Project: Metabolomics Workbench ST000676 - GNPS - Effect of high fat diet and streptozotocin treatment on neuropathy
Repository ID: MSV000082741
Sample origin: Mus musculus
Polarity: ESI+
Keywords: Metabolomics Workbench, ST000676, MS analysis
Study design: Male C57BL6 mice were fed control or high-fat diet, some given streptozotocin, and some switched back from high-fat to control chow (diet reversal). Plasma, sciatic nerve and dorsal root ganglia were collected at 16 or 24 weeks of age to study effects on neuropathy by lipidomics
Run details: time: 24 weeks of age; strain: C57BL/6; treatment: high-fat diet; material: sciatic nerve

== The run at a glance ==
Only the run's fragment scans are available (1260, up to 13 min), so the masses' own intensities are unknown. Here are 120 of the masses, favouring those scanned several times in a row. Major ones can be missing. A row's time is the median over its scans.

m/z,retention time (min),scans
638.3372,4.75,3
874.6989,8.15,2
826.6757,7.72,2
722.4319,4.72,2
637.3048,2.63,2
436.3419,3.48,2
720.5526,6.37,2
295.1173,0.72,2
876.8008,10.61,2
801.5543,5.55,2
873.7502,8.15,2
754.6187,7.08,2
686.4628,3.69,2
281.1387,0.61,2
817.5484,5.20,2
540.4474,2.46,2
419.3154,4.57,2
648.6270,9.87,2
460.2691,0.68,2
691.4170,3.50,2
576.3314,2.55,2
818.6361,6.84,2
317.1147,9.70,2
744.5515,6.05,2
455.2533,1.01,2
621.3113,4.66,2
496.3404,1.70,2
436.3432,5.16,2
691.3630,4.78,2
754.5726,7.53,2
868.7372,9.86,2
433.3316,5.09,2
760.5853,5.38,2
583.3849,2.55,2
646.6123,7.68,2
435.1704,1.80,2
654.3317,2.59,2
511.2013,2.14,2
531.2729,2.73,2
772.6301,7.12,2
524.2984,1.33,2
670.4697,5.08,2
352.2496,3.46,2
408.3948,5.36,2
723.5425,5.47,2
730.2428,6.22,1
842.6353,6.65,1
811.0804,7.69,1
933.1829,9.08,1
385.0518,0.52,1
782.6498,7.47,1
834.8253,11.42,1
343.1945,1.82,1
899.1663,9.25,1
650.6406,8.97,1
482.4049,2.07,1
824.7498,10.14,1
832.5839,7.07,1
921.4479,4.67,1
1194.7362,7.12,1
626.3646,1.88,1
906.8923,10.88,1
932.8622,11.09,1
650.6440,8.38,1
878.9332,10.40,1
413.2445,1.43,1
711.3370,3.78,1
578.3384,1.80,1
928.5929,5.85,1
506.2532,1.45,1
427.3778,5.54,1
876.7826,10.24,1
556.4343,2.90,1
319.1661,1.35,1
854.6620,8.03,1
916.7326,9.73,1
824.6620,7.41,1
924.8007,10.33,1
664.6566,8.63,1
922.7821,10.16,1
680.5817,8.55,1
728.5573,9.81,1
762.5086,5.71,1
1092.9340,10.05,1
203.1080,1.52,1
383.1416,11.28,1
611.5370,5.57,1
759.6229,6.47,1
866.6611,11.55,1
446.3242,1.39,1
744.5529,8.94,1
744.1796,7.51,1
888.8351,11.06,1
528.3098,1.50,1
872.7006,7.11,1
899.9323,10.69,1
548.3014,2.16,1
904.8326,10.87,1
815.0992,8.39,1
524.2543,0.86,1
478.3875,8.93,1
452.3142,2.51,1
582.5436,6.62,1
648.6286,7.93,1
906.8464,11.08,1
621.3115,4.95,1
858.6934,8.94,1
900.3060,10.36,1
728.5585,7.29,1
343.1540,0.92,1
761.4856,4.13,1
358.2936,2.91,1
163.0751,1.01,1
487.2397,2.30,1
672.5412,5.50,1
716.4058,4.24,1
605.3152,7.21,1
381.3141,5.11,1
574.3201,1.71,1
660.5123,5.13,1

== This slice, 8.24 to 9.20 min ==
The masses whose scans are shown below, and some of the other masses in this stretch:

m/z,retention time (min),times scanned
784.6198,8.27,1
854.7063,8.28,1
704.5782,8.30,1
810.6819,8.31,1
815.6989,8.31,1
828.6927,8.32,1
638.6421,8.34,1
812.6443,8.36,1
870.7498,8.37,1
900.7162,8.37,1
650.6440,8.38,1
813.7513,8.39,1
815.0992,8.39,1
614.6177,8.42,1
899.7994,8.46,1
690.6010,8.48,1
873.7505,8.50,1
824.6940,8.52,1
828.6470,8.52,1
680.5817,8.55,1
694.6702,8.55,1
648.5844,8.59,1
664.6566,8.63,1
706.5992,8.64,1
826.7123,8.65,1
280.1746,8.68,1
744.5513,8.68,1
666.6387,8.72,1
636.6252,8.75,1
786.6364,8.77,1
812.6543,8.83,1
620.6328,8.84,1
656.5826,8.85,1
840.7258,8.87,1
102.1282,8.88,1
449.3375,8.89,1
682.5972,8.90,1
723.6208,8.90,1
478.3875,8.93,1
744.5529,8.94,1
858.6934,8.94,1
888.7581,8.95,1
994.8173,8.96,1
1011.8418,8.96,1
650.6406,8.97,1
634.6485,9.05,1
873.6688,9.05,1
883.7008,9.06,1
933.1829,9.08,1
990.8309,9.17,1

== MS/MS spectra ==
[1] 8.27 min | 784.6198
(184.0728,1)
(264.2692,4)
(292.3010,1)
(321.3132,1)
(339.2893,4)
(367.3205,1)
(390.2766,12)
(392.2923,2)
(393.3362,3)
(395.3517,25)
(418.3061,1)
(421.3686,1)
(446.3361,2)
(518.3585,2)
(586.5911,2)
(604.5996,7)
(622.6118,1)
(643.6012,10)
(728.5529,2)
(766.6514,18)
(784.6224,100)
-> Lipid PE O-40:3 (C45H86NO7P, [M+H]+); chains and positions are not fixed. Estimated probability 0.98.
Assigned peaks: m/z 784.6224 precursor; m/z 643.6012 C43H79O3+; m/z 622.6118 C40H80NO3+; m/z 586.5911 C40H76NO+; m/z 518.3585 C27H53NO6P+; m/z 421.3686 C27H49O3+; m/z 395.3517 C25H47O3+; m/z 393.3362 C25H45O3+; m/z 392.2923 C20H43NO4P+; m/z 390.2766 C20H41NO4P+; m/z 367.3205 C23H43O3+; m/z 339.2893 C21H39O3+; m/z 264.2692 C18H34N+; m/z 184.0728 C5H15NO4P+

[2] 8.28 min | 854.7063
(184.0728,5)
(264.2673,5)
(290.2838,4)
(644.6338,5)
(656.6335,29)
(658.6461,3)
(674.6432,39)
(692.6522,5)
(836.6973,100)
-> Tentatively the lipid HexCer 44:2;O3 (C50H95NO9, [M+H]+). Estimated probability 0.51.
Assigned peaks: m/z 836.6973 C50H94NO8+ (H2O lost); m/z 692.6522 C44H86NO4+; m/z 674.6432 C44H84NO3+; m/z 656.6335 C44H82NO2+; m/z 644.6338 C43H82NO2+

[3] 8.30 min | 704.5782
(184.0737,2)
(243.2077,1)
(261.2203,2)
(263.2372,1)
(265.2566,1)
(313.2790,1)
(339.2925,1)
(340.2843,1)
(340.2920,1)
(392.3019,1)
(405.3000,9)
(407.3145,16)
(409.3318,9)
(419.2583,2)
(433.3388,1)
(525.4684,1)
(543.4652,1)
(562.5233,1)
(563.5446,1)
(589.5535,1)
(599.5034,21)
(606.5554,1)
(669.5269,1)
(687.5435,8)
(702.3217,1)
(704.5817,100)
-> Composition C43H78NO6+; not identified further. Estimated probability 0.99. Class: Glycerolipids.
Assigned peaks: m/z 704.5817 precursor; m/z 599.5034 C39H67O4+; m/z 589.5535 C39H73O3+; m/z 525.4684 C36H61O2+; m/z 409.3318 C25H45O4+; m/z 407.3145 C25H43O4+; m/z 405.3000 C25H41O4+; m/z 392.3019 C20H42NO6+; m/z 263.2372 C18H31O+; m/z 261.2203 C18H29O+

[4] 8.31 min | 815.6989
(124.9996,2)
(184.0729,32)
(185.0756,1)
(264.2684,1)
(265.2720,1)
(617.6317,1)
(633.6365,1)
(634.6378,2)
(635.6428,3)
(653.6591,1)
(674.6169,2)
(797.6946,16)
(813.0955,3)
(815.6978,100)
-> [M+H]+ of SM 42:1;O2, C47H95N2O6P (rule-based lipid annotation). Sum composition; the individual chains are not resolved.
Assigned peaks: m/z 815.6978 precursor; m/z 797.6946 C47H94N2O5P+ (H2O lost); m/z 635.6428 C41H83N2O2+; m/z 184.0729 C5H15NO4P+; m/z 124.9996 C2H6O4P+

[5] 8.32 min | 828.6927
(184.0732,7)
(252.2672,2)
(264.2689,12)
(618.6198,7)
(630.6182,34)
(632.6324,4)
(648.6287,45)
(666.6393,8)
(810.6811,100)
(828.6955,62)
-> Likely formula C48H93NO9 ([M+H]+, ion C48H94NO9+). Estimated probability 1.00. Class: Sphingolipids.
Assigned peaks: m/z 828.6955 precursor; m/z 810.6811 C48H92NO8+ (H2O lost); m/z 666.6393 C42H84NO4+; m/z 648.6287 C42H82NO3+; m/z 632.6324 C42H82NO2+; m/z 630.6182 C42H80NO2+; m/z 618.6198 C41H80NO2+; m/z 264.2689 C18H34N+

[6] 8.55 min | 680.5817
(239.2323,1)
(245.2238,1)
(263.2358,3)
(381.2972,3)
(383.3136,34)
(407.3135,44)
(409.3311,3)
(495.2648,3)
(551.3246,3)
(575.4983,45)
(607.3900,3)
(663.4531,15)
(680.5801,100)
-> Best ion formula, uncertain: C41H78NO6+. A better scan would help confirm this.

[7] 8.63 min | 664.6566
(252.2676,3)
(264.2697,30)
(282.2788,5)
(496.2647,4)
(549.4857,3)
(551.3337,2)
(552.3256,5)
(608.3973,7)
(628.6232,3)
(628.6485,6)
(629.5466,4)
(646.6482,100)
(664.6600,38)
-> Cer 18:1;O2/25:0, C43H85NO3, [M+H]+; ceramide by its class-specific fragments.
Assigned peaks: m/z 664.6600 precursor; m/z 646.6482 C43H84NO2+ (H2O lost); m/z 282.2788 C18H36NO+; m/z 264.2697 C18H34N+

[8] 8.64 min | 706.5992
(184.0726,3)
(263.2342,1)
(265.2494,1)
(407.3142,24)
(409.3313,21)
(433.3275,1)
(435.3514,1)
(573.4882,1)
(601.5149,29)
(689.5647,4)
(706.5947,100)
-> Composition C43H80NO6+; not identified further. Estimated probability 1.00. Class: Glycerolipids.
Assigned peaks: m/z 706.5947 precursor; m/z 409.3313 C25H45O4+; m/z 407.3142 C25H43O4+

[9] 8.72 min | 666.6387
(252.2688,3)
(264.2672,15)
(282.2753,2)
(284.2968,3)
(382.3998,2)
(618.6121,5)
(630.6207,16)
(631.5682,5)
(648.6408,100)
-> Best ion formula, uncertain: C42H84NO4+. A better scan would help confirm this.

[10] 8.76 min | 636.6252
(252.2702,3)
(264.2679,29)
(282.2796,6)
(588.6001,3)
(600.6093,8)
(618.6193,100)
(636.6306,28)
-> Tentatively the lipid Cer 41:1;O2 (C41H81NO3, [M+H]+). Estimated probability 0.55.
Assigned peaks: m/z 636.6306 precursor; m/z 618.6193 C41H80NO2+ (H2O lost); m/z 600.6093 C41H78NO+ (2 H2O lost); m/z 282.2796 C18H36NO+; m/z 264.2679 C18H34N+

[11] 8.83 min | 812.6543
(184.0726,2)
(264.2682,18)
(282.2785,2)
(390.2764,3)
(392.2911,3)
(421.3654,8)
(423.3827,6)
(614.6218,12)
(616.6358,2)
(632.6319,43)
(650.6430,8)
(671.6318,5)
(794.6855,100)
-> Composition C47H91NO7P+; not identified further.

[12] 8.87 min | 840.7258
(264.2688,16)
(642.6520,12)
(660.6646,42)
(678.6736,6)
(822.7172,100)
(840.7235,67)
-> Precursor loses H2O to 822.7172, C6H12O6 to 660.6646.

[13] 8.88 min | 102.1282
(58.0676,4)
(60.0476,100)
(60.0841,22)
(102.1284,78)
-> Best ion formula, uncertain: C6H16N+. Some main peaks are unassigned, so the spectrum may be mixed.

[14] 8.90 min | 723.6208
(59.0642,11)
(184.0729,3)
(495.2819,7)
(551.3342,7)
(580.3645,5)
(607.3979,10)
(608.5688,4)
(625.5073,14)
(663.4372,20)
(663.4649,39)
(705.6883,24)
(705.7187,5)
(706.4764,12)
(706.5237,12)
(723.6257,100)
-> Best ion formula, uncertain: C43H83N2O6+. Another ion of the same compound would help confirm this.

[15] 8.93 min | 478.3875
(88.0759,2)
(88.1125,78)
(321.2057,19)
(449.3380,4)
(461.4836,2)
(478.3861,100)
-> Candidate ion formulas, none certain: C29H52NO4+, score 0.72. If C29H52NO4+: peaks explained: 321.2057 C19H29O4+, 88.1125 C5H14N+.

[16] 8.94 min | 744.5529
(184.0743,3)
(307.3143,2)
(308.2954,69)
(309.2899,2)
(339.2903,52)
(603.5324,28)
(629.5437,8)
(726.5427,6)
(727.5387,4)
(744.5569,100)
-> phosphatidylethanolamine; PE 36:2; C41H78NO8P; [M+H]+. Sum composition; the individual chains are not resolved.
Assigned peaks: m/z 744.5569 precursor; m/z 726.5427 C41H77NO7P+ (H2O lost); m/z 603.5324 C39H71O4+; m/z 339.2903 C21H39O3+; m/z 308.2954 C20H38NO+

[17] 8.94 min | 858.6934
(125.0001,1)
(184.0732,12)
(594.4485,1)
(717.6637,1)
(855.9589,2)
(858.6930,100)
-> Fragments are those of a phosphatidylcholine. Mass fits PC 41:1, C49H96NO8P, as [M+H]+.
Assigned peaks: m/z 858.6930 precursor; m/z 594.4485 C31H65NO7P+; m/z 184.0732 C5H15NO4P+; m/z 125.0001 C2H6O4P+

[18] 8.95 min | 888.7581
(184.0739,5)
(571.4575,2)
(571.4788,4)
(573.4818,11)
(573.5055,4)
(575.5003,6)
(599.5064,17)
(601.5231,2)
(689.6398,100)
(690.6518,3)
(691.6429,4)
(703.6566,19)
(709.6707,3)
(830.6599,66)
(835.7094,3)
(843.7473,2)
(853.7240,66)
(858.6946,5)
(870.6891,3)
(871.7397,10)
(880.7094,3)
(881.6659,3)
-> Best ion formula, uncertain: C55H100NO7+. What was isolated is the M+2 isotope of that ion.

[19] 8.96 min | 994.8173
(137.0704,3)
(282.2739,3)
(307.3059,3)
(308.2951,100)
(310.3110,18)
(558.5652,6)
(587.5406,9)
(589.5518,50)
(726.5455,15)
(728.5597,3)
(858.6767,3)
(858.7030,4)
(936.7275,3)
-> Likely formula C59H112NO8P ([M+H]+, ion C59H113NO8P+). Estimated probability 0.85. Class: Glycerophospholipids.
Assigned peaks: m/z 726.5455 C41H77NO7P+; m/z 587.5406 C39H71O3+; m/z 310.3110 C20H40NO+; m/z 308.2951 C20H38NO+

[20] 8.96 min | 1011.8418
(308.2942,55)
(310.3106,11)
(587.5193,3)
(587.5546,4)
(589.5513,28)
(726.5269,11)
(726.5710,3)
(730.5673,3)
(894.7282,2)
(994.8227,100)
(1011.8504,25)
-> Comes out with scan 19, and together they fit one molecule, C59H112NO8P, as [M+H]+ there and [M+NH4]+ here. That would make the ion C59H116N2O8P+.
Assigned peaks: m/z 1011.8504 precursor; m/z 994.8227 C59H113NO8P+ (NH3 lost); m/z 589.5513 C34H73N2O5+; m/z 310.3106 C20H40NO+; m/z 308.2942 C20H38NO+
Structure candidates for C59H112NO8P [M+NH4]+, most likely first: CCCCCC=CCC=CCCCCCCCC(=O)OC(COCCCCCCCCCCCCCCCCCC)COP(=O)(O)OCCNC(=O)CCCCCCCC=CCCCCCCCC, p=0.27; none of these, p=0.73

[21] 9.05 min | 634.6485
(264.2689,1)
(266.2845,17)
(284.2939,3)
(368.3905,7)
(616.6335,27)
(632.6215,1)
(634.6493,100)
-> Composition C42H84NO2+; not identified further. Estimated probability 1.00.
Assigned peaks: m/z 634.6493 precursor; m/z 368.3905 C24H50NO+; m/z 284.2939 C18H38NO+; m/z 266.2845 C18H36N+

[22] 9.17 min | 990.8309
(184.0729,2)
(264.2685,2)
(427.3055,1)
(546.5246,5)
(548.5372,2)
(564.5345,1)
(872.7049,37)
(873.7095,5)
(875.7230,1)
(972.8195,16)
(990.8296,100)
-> Best ion formula, uncertain: C60H112NO9+. Another ion of the same compound would help confirm this.

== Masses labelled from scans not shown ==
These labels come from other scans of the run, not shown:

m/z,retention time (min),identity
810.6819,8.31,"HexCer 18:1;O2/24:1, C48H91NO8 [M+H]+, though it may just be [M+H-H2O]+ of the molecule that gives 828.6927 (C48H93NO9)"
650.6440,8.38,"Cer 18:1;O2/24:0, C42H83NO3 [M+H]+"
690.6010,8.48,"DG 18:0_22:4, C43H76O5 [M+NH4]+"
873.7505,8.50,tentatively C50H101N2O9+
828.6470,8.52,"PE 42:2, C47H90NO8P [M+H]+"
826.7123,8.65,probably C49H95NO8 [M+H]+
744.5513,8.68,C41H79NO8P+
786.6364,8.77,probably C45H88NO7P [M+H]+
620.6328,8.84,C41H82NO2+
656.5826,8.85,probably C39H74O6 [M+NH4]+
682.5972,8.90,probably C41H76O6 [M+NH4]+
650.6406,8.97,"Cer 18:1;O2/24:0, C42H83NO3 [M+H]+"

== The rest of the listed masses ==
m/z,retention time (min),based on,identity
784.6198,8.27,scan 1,"PE O-40:3, C45H86NO7P [M+H]+"
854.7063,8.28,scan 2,"tentatively HexCer 44:2;O3, C50H95NO9 [M+H]+"
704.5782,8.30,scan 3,C43H78NO6+
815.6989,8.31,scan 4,"SM 42:1;O2, C47H95N2O6P [M+H]+"
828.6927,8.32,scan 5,probably C48H93NO9 [M+H]+
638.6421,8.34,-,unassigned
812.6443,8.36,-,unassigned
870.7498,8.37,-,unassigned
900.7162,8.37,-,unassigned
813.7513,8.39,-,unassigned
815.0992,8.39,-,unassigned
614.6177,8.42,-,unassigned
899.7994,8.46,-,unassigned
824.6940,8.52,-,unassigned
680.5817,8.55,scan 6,tentatively C41H78NO6+
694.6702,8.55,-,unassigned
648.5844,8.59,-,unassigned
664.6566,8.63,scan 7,"Cer 18:1;O2/25:0, C43H85NO3 [M+H]+"
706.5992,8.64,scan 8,C43H80NO6+
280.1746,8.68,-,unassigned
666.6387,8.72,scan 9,tentatively C42H84NO4+
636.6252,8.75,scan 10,"tentatively Cer 41:1;O2, C41H81NO3 [M+H]+"
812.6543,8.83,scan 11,probably C47H91NO7P+
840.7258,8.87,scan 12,unassigned
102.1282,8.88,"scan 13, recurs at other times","tentatively C6H16N+ (the spectrum may be mixed) (perhaps background, or a peak's tail)"
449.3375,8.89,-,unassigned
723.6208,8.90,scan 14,tentatively C43H83N2O6+
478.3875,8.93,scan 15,unassigned
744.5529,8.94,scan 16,"PE 36:2, C41H78NO8P [M+H]+"
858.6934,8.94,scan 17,"PC 41:1, C49H96NO8P [M+H]+"
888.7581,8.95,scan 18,perhaps an isotope peak of C55H100NO7+
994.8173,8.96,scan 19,probably C59H112NO8P [M+H]+
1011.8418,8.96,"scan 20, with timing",probably [M+NH4]+ of the molecule that gives 994.8173 (C59H112NO8P)
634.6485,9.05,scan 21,C42H84NO2+
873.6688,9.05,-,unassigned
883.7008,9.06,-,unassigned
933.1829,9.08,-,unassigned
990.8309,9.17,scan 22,tentatively C60H112NO9+

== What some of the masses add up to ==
- At 8.96 min, 2 masses probably come from one molecule, C59H112NO8P: 994.8173 [M+H]+ and 1011.8418 [M+NH4]+.